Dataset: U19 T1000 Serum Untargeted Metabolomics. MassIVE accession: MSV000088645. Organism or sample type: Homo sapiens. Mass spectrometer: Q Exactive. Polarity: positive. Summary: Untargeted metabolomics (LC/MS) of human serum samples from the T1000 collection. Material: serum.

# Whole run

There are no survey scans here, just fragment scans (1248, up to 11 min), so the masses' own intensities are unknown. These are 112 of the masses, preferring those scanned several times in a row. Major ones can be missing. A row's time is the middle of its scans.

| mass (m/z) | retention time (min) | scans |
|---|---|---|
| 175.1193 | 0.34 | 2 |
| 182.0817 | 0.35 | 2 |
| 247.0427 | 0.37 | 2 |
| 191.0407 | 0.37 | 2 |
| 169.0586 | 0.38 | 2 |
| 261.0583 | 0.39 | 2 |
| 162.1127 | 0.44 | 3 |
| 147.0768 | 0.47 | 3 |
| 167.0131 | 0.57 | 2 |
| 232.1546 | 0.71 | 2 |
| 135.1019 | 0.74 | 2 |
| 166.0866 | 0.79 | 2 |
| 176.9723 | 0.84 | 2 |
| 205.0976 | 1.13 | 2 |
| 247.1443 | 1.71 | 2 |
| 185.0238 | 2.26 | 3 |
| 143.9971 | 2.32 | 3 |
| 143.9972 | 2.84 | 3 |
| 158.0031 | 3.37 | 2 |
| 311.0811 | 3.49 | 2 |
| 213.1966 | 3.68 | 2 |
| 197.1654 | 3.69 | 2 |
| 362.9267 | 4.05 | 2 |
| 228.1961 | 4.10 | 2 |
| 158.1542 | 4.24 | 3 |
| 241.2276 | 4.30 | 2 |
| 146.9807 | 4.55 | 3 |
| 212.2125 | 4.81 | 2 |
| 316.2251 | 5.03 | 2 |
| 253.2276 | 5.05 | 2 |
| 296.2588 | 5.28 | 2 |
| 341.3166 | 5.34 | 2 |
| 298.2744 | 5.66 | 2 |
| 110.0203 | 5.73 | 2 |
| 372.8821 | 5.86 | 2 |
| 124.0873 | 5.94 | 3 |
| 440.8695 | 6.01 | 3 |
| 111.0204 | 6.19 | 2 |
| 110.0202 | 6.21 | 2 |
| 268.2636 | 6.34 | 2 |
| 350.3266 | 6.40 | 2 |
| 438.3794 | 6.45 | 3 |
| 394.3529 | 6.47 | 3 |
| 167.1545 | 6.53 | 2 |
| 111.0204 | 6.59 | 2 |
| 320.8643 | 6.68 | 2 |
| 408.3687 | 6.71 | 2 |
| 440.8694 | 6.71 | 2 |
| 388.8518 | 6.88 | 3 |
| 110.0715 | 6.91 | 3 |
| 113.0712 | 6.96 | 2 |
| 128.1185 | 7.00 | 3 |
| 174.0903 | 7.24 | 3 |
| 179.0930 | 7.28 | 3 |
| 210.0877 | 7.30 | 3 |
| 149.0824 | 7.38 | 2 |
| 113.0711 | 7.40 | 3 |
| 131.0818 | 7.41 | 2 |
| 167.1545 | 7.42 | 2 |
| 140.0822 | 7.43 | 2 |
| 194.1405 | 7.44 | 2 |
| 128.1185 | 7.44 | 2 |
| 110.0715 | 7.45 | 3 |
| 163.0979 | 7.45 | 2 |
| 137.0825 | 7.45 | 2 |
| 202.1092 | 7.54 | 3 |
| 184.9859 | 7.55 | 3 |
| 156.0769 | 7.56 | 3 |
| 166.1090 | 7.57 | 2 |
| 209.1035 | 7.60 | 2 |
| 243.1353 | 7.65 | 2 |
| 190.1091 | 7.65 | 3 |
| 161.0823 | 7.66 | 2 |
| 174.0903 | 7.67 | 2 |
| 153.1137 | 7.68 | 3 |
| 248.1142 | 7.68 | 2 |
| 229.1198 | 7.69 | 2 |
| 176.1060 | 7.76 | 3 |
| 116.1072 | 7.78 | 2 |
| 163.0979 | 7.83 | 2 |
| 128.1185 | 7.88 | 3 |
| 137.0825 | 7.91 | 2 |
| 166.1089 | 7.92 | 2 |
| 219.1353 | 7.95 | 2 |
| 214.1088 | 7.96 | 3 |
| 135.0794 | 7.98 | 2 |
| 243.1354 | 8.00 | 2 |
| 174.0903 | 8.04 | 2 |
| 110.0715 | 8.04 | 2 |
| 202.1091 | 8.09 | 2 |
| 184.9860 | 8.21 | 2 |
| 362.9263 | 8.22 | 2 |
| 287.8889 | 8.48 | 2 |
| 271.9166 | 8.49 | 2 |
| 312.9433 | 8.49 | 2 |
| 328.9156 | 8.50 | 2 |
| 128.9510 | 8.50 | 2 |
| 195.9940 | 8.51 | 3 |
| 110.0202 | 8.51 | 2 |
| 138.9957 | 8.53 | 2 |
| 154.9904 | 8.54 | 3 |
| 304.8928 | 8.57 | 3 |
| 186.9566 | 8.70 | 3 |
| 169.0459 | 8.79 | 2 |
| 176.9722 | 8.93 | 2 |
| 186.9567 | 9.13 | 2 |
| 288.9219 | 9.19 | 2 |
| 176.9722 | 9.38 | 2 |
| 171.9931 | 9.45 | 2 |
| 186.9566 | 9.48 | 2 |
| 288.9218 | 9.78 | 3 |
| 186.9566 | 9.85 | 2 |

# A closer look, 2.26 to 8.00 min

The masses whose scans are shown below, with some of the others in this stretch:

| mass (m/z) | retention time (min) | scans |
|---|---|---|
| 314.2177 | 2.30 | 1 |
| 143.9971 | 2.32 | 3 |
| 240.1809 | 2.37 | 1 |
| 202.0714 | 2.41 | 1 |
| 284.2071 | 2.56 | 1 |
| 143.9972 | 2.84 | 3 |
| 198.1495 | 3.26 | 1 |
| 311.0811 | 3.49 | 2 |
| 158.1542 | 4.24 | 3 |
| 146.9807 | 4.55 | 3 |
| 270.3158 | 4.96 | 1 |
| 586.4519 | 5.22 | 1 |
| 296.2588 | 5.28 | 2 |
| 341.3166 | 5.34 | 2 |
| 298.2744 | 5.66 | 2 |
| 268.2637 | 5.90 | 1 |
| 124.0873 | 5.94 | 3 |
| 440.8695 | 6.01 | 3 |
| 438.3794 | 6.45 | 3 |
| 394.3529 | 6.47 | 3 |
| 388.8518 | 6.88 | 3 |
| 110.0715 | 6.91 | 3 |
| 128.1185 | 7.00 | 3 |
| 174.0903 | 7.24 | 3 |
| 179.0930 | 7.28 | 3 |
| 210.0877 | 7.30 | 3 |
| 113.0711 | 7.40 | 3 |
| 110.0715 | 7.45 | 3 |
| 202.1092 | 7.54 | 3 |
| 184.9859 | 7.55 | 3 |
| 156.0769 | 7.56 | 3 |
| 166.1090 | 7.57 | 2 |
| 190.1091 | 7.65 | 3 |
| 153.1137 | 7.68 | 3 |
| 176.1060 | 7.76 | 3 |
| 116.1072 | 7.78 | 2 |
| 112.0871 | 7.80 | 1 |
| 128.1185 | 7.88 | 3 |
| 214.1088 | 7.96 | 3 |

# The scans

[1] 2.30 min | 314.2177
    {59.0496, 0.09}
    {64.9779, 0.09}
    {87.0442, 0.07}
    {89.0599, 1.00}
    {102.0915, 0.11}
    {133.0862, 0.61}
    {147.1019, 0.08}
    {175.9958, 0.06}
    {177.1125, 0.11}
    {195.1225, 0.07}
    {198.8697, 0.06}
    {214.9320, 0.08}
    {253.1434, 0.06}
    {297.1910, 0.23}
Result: Likely formula C13H28O7 ([M+NH4]+, ion C13H32NO7+).
Assigned peaks:
59.0496: C3H7O+
87.0442: C4H7O2+
89.0599: C4H9O2+
133.0862: C6H13O3+
147.1019: C7H15O3+
195.1225: C8H19O5+
297.1910: C13H29O7+

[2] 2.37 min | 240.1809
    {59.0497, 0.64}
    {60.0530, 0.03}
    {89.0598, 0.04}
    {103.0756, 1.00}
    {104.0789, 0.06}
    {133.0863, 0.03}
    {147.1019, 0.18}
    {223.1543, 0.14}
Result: C10H22O5, seen as [M+NH4]+; assigned to Tetraglyme, COCCOCCOCCOCCOC.
Assigned peaks:
59.0497: C3H7O+
103.0756: C5H11O2+ (*CCOCCOC)
147.1019: C7H15O3+ (*CCOCCOCCOC)
223.1543: C10H23O5+
Candidates for C10H22O5 [M+NH4]+, with the chance of each:
Tetraglyme, COCCOCCOCCOCCOC 99%
none of these 1%

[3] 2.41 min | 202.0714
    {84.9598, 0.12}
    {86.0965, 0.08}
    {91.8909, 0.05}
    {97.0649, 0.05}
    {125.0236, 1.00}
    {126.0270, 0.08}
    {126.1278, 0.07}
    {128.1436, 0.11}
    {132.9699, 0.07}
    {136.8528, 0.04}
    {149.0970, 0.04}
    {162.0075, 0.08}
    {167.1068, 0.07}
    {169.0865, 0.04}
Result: Best ion formula, uncertain: C8H12NO5+.
Assigned peaks:
86.0965: C5H12N+
97.0649: C6H9O+
125.0236: C6H5O3+
Candidates for C8H8O5 [M+NH4]+, with the chance of each:
5-acetoxymethyl-2-furancarboxylic acid, CC(=O)OCc1ccc(C(=O)O)o1 16%
none of these 84%

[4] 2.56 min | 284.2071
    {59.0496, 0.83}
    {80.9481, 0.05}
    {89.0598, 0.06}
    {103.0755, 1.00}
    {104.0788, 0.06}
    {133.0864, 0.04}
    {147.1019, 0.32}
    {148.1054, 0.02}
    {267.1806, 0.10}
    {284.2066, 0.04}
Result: Likely 2,5,8,11,14,17-Hexaoxaoctadecane, COCCOCCOCCOCCOCCOC (C12H26O6, [M+NH4]+).
Assigned peaks:
59.0496: C3H7O+
89.0598: C4H9O2+ (*COCCOC)
103.0755: C5H11O2+ (*CCOCCOC)
133.0864: C6H13O3+ (*COCCOCCOC)
147.1019: C7H15O3+ (*CCOCCOCCOC)
267.1806: C12H27O6+
284.2066: precursor
Candidates for C12H26O6 [M+NH4]+, with the chance of each:
2,5,8,11,14,17-Hexaoxaoctadecane, COCCOCCOCCOCCOCCOC 86%
none of these 14%

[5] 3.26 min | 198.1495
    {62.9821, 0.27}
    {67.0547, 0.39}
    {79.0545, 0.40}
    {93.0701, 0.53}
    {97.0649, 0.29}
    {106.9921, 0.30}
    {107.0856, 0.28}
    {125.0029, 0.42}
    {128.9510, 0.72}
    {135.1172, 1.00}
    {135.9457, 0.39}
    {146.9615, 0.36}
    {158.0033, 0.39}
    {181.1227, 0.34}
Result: Best ion formula, uncertain: C11H20NO2+.
Assigned peaks:
67.0547: C5H7+
79.0545: C6H7+
93.0701: C7H9+
97.0649: C6H9O+
107.0856: C8H11+
135.1172: C10H15+
181.1227: C11H17O2+

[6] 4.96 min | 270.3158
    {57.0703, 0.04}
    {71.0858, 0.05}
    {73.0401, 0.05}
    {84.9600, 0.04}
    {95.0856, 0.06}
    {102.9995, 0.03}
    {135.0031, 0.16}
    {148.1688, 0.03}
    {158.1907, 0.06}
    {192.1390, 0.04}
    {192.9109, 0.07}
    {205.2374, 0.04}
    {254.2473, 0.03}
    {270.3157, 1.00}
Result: The ion is C18H40N+.

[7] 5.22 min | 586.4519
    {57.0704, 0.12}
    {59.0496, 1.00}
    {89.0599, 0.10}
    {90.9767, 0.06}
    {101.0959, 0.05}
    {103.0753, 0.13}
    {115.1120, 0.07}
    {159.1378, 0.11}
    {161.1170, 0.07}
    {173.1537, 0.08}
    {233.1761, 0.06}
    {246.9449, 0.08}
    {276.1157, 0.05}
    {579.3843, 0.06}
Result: Likely formula C29H60O10 ([M+NH4]+, ion C29H64NO10+).
Assigned peaks:
57.0704: C4H9+
59.0496: C3H7O+
89.0599: C4H9O2+
101.0959: C6H13O+
103.0753: C5H11O2+
115.1120: C7H15O+
159.1378: C9H19O2+
161.1170: C8H17O3+
173.1537: C10H21O2+
233.1761: C12H25O4+

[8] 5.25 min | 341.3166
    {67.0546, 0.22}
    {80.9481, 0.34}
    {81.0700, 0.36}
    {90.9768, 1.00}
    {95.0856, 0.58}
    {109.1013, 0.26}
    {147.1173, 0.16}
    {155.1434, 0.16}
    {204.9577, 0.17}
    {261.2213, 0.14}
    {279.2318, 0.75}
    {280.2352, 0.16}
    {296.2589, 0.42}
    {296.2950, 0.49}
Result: Neutral losses: CH3NO to 296.2950, C2H7N to 296.2589. Fragments with one fitting formula: 155.1434 C10H19O+, 109.1013 C8H13+, 95.0856 C7H11+, 81.0700 C6H9+, 67.0546 C5H7+.

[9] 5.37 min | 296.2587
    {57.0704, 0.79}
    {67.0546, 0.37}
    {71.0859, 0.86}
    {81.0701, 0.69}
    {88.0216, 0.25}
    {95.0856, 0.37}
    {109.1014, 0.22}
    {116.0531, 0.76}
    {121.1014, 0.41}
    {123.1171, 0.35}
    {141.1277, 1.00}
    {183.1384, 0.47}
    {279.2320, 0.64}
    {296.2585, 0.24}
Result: The ion is C18H34NO2+.
Assigned peaks:
57.0704: C4H9+
67.0546: C5H7+
71.0859: C5H11+
81.0701: C6H9+
95.0856: C7H11+
109.1014: C8H13+
121.1014: C9H13+
123.1171: C9H15+
141.1277: C9H17O+
183.1384: C11H19O2+
279.2320: C18H31O2+
296.2585: precursor

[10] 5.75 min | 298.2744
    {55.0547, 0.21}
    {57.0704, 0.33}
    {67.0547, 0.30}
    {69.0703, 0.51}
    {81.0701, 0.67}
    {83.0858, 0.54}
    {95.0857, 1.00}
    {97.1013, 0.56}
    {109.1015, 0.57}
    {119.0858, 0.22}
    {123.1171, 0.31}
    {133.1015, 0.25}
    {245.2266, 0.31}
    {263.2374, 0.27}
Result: The ion is C18H36NO2+.
Assigned peaks:
55.0547: C4H7+
57.0704: C4H9+
67.0547: C5H7+
69.0703: C5H9+
81.0701: C6H9+
83.0858: C6H11+
95.0857: C7H11+
97.1013: C7H13+
109.1015: C8H13+
119.0858: C9H11+
123.1171: C9H15+
133.1015: C10H13+
245.2266: C18H29+
263.2374: C18H31O+

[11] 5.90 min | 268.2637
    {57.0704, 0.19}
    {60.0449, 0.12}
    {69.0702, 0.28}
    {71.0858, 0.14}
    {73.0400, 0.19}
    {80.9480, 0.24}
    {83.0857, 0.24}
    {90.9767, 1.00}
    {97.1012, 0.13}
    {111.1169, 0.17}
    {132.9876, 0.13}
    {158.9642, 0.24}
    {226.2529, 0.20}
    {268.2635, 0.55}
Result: Best ion formula, uncertain: C17H34NO+.

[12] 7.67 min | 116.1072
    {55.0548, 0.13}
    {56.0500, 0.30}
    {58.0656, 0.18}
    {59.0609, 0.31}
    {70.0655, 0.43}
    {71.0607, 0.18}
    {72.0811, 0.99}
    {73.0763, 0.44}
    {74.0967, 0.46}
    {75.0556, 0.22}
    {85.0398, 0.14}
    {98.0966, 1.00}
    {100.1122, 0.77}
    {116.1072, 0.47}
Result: The ion is C6H14NO+.
Assigned peaks:
55.0548: C4H7+
56.0500: C3H6N+
58.0656: C3H8N+
70.0655: C4H8N+
72.0811: C4H10N+
74.0967: C4H12N+
98.0966: C6H12N+
116.1072: precursor

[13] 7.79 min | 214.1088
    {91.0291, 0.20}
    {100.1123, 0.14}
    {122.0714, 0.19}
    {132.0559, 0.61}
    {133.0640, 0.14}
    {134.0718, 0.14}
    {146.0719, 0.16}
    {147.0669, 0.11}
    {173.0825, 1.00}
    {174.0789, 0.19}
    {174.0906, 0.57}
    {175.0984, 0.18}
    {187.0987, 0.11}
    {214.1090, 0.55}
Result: The ion is C11H12N5+.
Assigned peaks:
91.0291: C5H3N2+
122.0714: C6H8N3+
132.0559: C7H6N3+
133.0640: C7H7N3+•
134.0718: C7H8N3+
146.0719: C8H8N3+
147.0669: C7H7N4+
173.0825: C9H9N4+
174.0906: C9H10N4+•
175.0984: C9H11N4+
187.0987: C10H11N4+
214.1090: precursor

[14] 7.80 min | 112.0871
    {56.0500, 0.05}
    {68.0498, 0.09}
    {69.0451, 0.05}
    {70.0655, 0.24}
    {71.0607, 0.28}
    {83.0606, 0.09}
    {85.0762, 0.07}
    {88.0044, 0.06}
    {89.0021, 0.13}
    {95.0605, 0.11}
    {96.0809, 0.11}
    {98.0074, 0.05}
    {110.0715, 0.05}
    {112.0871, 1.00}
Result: The ion is C5H10N3+.
Assigned peaks:
56.0500: C3H6N+
68.0498: C4H6N+
69.0451: C3H5N2+
70.0655: C4H8N+
71.0607: C3H7N2+
83.0606: C4H7N2+
85.0762: C4H9N2+
95.0605: C5H7N2+
112.0871: precursor

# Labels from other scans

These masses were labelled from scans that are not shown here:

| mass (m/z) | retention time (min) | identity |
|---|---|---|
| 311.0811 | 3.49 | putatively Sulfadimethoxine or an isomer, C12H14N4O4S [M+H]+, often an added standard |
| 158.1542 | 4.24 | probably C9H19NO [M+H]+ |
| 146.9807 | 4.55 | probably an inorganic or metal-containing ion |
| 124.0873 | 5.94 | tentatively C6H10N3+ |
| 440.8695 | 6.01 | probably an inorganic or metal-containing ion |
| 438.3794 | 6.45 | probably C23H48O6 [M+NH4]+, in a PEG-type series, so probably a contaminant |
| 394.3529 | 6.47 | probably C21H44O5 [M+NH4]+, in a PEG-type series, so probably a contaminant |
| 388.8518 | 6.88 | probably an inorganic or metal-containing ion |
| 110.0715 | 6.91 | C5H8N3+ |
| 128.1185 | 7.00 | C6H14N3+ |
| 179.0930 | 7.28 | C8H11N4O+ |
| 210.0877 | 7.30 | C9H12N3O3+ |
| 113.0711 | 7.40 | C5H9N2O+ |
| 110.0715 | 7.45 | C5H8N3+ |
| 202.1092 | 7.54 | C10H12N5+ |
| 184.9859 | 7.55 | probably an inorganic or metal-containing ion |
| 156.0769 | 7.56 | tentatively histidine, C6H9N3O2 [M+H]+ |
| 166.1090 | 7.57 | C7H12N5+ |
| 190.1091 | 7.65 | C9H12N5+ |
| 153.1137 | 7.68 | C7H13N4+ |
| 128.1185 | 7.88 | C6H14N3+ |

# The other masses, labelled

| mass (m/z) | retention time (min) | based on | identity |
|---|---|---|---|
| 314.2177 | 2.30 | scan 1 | probably C13H28O7 [M+NH4]+ |
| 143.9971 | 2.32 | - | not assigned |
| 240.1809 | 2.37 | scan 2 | Tetraglyme, C10H22O5 [M+NH4]+, usually a lab contaminant |
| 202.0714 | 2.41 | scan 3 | tentatively C8H12NO5+ |
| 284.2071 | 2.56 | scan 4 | likely 2,5,8,11,14,17-Hexaoxaoctadecane, C12H26O6 [M+NH4]+, usually a lab contaminant |
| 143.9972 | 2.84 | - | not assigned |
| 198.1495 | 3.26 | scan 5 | tentatively C11H20NO2+ |
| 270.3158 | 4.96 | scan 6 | probably C18H40N+ |
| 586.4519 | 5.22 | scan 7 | probably C29H60O10 [M+NH4]+ |
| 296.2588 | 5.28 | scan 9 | C18H34NO2+ |
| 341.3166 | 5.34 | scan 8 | not assigned |
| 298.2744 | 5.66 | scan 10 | C18H36NO2+ |
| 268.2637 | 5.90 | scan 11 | tentatively C17H34NO+ |
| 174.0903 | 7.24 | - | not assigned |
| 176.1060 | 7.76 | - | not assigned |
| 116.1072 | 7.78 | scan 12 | C6H14NO+ |
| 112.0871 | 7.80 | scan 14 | C5H10N3+ |
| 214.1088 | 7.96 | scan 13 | C11H12N5+ |